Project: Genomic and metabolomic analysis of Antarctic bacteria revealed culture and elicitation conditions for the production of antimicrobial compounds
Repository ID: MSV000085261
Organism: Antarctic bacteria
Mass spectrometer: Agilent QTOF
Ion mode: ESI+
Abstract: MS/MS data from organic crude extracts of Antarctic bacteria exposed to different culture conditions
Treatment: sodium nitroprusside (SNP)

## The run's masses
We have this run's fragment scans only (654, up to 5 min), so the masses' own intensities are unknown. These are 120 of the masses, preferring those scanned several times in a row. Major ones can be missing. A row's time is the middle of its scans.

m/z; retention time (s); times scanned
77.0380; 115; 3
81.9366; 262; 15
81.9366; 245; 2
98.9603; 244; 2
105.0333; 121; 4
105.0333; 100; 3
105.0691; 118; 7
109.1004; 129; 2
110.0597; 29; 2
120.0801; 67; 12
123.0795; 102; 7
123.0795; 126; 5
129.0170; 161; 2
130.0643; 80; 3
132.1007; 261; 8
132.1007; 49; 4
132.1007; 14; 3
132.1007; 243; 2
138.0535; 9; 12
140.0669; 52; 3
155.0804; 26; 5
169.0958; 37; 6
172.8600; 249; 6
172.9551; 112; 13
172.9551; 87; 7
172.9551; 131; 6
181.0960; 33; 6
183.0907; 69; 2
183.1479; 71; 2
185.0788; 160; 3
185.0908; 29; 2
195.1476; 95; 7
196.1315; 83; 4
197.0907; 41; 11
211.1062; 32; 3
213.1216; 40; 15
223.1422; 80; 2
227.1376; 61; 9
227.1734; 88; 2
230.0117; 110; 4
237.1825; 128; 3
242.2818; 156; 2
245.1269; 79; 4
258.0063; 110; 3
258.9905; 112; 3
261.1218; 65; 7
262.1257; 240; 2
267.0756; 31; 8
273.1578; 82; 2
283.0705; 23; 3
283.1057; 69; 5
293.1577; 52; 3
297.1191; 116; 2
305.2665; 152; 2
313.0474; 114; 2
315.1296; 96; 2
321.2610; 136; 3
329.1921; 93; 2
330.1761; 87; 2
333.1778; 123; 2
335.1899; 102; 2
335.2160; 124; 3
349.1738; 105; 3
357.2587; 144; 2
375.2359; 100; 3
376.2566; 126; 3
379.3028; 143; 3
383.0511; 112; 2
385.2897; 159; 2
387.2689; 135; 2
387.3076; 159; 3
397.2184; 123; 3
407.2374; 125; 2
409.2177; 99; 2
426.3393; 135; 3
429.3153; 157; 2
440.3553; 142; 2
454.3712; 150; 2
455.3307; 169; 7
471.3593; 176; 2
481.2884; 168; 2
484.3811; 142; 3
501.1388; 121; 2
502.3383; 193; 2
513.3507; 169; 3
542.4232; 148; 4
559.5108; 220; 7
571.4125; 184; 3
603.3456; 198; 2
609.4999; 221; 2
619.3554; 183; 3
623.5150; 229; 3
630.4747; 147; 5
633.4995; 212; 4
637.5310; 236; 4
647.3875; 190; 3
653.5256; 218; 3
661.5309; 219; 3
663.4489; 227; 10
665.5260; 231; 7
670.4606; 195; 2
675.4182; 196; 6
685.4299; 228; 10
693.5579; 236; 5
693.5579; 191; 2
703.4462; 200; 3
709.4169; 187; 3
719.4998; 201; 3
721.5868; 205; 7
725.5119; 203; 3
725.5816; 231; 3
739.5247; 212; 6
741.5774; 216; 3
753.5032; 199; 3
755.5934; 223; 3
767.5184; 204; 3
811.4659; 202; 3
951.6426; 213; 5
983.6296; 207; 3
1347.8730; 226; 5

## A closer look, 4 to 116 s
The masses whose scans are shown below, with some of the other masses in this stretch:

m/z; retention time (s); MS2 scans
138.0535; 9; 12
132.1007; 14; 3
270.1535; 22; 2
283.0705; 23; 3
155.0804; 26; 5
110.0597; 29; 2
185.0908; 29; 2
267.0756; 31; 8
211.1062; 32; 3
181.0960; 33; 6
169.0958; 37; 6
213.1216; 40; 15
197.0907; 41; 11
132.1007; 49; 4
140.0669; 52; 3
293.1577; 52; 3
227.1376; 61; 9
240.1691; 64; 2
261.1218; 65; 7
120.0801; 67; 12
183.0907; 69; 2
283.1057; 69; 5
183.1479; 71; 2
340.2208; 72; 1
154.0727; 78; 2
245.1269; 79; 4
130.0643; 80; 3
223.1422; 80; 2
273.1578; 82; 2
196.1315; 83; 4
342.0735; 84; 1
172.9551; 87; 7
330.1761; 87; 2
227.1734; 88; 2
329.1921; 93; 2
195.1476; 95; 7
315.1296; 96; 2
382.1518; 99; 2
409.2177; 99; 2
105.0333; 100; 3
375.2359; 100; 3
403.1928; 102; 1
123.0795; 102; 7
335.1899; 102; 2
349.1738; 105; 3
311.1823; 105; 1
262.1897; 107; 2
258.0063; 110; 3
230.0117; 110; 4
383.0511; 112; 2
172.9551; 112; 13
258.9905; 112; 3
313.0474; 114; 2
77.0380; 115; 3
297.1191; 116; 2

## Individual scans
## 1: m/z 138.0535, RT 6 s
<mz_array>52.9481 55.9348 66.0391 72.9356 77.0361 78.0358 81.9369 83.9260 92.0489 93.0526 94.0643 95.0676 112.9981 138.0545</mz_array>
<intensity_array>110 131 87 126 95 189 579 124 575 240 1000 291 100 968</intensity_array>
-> Composition C7H8NO2+; not identified further.

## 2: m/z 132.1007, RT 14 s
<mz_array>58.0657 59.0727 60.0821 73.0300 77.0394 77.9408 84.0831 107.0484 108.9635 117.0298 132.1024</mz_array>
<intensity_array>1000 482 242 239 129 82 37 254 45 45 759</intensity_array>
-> Composition C6H14NO2+; not identified further. This scan alone may not settle the call. Confidence 0.98.
Peaks:
  58.0657 = C3H8N+ (loss of C3H6O2)
  60.0821 = C3H10N+ (loss of C3H4O2)
  132.1024 = C6H14NO2+ (precursor)

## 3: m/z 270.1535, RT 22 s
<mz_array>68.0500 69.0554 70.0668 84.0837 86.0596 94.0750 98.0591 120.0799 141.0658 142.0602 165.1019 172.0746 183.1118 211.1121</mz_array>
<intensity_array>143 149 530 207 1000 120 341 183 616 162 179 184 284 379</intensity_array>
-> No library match. Formula: undetermined. Low-mass fragments fit 86.0596 C4H8NO+, 68.0500 C4H6N+.

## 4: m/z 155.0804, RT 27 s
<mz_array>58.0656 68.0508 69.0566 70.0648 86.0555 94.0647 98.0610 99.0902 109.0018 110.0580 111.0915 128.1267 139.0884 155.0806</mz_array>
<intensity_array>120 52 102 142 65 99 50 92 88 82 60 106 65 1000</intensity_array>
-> Ion C7H11N2O2+, likely [M+H]+ of C7H10N2O2; structure open. Confidence 0.80.
Structure candidates for C7H10N2O2 [M+H]+, most likely first:
  1,4,5,6,7,8-hexahydro-[1,2]oxazolo[3,4-c]azepin-3-one, O=c1o[nH]c2c1CCCNC2 0.21
  6,6-dimethyl-4,5-dihydro-1H-pyrrolo[3,4-c][1,2]oxazol-3-one, CC1(C)NCc2c1[nH]oc2=O 0.06
  1,4,5,6,7,8-hexahydro-[1,2]oxazolo[4,3-c]azepin-3-one, O=c1o[nH]c2c1CNCCC2 0.05
  Cyclo-prolylglycine, O=C1NCC(=O)N2CCCC12 0.05
  other 0.63
Peaks:
  58.0656 = C3H8N+ (loss of C4H3NO2)
  68.0508 = C4H6N+ (loss of C3H5NO2)
  70.0648 = C4H8N+ (loss of C3H3NO2)
  94.0647 = C6H8N+ (loss of CH3NO2)
  98.0610 = C5H8NO+ (loss of C2H3NO)
  99.0902 = C5H11N2+ (loss of C2O2)
  111.0915 = C6H11N2+ (loss of CO2)
  155.0806 = C7H11N2O2+ (precursor)

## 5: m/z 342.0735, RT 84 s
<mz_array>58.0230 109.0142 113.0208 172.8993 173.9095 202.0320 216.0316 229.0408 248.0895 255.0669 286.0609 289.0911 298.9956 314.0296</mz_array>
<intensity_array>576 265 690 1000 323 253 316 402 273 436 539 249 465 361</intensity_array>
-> Composition C15H18Cl2N3O2+; not identified further. This scan alone may not settle the call.

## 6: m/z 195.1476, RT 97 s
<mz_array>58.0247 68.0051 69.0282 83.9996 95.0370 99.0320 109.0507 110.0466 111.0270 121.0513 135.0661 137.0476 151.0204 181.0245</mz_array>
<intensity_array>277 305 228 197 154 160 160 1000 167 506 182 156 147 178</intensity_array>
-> Tentative composition C11H19N2O+. This scan alone may not settle the call.

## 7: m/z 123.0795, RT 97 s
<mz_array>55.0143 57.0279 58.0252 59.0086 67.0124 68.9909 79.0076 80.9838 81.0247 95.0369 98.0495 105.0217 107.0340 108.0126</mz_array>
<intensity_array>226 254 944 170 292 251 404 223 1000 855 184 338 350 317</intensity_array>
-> Tentative composition C8H11O+. This scan alone may not settle the call.

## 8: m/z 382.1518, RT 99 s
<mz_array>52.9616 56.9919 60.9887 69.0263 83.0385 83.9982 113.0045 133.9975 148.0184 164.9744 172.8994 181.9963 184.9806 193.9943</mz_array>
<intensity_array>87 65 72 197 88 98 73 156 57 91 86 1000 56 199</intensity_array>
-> Tentative composition C16H24N5O4S+. This scan alone may not settle the call. Confidence 0.73.
Structure candidates for C16H23N5O4S [M+H]+, most likely first:
  CSc1nc(NCC=C(C)C)c2ncn(C3OC(CO)C(O)C3O)c2n1 0.33
  other 0.67
Peaks:
  113.0045 = C5H5OS+

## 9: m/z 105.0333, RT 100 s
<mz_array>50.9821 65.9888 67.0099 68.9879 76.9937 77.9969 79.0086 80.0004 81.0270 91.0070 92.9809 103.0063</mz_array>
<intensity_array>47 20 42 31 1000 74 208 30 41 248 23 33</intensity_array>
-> Tentative composition C7H5O+. This scan alone may not settle the call. Some main peaks are unassigned, so the spectrum may be mixed.

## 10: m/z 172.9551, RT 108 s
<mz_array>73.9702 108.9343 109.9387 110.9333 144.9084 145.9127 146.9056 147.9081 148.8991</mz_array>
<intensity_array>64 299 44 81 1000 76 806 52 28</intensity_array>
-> Reads as inorganic or metal-containing ion. Confidence 0.80.

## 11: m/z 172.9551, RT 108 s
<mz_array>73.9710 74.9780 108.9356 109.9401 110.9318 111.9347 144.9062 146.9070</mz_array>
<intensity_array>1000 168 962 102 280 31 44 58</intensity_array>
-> Reads as inorganic or metal-containing ion. Confidence 0.80.

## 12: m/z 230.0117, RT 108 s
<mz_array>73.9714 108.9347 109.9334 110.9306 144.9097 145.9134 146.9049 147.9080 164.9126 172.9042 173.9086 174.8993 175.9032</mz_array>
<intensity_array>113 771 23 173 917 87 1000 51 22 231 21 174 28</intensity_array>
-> Reads as inorganic or metal-containing ion. Confidence 0.80.

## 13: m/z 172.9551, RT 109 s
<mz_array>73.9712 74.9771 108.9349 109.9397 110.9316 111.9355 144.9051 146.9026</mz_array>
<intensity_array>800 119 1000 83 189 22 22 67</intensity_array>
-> Reads as inorganic or metal-containing ion. Confidence 0.80.

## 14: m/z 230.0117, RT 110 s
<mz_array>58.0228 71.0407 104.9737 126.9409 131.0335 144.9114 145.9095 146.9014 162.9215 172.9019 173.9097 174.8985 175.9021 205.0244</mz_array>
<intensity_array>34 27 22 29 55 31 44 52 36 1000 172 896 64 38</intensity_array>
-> Reads as inorganic or metal-containing ion. This scan alone may not settle the call. Confidence 0.78.

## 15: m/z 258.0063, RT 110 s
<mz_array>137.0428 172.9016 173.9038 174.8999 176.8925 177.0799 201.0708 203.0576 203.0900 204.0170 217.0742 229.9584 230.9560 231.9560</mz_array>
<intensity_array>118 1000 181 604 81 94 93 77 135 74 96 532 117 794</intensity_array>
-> Composition C11H10Cl2NO2+; not identified further. This scan alone may not settle the call. Some main peaks are unassigned, so the spectrum may be mixed.

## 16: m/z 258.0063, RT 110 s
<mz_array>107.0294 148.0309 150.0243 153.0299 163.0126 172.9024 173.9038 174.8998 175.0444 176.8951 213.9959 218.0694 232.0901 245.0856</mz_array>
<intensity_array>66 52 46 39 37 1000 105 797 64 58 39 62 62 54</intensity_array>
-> Tentative composition C11H10Cl2NO2+. This scan alone may not settle the call. Some main peaks are unassigned, so the spectrum may be mixed.

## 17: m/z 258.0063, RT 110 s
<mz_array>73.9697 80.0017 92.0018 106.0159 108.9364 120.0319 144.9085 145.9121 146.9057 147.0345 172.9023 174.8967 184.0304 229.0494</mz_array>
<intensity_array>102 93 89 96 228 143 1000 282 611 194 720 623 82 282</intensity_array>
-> Composition C11H10Cl2NO2+; not identified further. This scan alone may not settle the call. Some main peaks are unassigned, so the spectrum may be mixed.

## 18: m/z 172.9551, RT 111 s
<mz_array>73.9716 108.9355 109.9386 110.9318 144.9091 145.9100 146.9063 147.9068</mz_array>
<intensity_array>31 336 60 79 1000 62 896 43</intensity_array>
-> Reads as inorganic or metal-containing ion. Confidence 0.80.

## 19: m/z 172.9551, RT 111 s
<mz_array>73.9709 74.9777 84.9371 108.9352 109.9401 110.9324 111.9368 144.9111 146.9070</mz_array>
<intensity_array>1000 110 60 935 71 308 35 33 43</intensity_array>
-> Reads as inorganic or metal-containing ion. Confidence 0.80.

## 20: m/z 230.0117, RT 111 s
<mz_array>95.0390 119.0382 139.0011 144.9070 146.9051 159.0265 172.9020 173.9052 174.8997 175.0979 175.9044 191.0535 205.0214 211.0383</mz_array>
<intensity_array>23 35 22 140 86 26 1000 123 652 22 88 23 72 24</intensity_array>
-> Reads as inorganic or metal-containing ion. This scan alone may not settle the call. Confidence 0.78.

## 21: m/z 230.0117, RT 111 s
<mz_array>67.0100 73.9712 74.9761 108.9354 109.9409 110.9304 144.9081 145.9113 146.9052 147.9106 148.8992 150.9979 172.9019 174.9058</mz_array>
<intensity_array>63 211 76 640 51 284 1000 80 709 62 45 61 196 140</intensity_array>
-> Reads as inorganic or metal-containing ion. Confidence 0.80.

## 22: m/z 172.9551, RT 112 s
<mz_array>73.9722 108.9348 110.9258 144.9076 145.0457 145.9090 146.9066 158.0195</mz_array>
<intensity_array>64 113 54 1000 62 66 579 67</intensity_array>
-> Reads as inorganic or metal-containing ion. Confidence 0.80.

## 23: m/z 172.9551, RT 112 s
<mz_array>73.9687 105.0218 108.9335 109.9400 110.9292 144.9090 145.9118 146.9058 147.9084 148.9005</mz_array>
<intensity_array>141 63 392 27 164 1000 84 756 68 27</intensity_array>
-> Reads as inorganic or metal-containing ion. Confidence 0.80.

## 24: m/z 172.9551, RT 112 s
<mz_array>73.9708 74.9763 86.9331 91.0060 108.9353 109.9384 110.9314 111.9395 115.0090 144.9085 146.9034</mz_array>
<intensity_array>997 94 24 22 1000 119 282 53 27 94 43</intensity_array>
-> Reads as inorganic or metal-containing ion. Confidence 0.80.

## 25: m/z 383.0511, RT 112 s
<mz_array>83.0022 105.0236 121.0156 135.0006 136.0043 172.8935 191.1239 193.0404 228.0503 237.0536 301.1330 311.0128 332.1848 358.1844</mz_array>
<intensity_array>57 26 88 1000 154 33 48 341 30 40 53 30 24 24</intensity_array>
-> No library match. Ranked ion formulas (unconfirmed): C16H16FN2O4S2+ 0.09.

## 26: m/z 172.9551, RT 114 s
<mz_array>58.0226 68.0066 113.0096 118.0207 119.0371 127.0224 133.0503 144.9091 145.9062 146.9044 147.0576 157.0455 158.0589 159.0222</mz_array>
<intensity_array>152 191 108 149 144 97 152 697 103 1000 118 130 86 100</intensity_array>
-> Reads as inorganic or metal-containing ion. This scan alone may not settle the call. Confidence 0.78.

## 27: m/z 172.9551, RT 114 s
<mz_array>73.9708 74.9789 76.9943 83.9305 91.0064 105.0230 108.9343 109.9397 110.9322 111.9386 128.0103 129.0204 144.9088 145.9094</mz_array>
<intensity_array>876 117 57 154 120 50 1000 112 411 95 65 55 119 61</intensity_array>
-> Reads as inorganic or metal-containing ion. Confidence 0.80.

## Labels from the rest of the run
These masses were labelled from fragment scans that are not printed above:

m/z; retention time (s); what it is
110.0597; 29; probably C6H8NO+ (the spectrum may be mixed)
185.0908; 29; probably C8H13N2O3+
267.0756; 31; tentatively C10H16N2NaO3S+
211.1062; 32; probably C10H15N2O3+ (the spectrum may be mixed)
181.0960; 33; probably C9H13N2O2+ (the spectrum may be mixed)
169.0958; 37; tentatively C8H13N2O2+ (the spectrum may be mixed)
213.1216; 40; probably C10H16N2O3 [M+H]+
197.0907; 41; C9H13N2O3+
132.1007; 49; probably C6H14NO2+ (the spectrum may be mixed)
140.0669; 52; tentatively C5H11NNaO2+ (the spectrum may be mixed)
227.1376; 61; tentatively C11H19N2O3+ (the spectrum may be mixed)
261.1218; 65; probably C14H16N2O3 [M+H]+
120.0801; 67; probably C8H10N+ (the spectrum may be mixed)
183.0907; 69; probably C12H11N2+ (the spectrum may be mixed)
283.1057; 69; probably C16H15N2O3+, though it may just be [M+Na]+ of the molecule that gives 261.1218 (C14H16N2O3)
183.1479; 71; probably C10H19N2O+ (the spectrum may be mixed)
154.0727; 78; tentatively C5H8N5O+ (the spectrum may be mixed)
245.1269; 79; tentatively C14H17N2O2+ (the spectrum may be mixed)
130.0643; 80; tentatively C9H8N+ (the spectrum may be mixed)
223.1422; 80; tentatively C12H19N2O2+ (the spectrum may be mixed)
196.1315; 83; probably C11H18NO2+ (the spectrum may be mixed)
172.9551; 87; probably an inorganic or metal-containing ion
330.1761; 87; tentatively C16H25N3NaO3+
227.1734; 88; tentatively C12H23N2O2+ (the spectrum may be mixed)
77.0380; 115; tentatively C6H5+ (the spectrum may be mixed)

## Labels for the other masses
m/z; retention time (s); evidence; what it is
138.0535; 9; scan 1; probably C7H8NO2+
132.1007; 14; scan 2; probably C6H14NO2+
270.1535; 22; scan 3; unassigned
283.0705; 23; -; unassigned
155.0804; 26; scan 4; probably C7H10N2O2 [M+H]+
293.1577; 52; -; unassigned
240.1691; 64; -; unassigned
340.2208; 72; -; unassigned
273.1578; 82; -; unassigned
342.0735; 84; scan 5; probably C15H18Cl2N3O2+
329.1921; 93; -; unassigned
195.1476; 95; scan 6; tentatively C11H19N2O+
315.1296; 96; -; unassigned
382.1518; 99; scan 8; tentatively C16H24N5O4S+
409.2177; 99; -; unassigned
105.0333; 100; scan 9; tentatively C7H5O+ (the spectrum may be mixed)
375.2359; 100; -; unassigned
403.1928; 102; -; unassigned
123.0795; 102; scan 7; tentatively C8H11O+
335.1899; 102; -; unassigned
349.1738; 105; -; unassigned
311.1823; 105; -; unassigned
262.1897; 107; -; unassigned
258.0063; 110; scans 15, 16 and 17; probably C11H10Cl2NO2+ (the spectrum may be mixed)
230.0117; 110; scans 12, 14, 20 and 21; probably an inorganic or metal-containing ion
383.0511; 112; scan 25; unassigned
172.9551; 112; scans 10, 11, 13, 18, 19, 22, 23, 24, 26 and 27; probably an inorganic or metal-containing ion
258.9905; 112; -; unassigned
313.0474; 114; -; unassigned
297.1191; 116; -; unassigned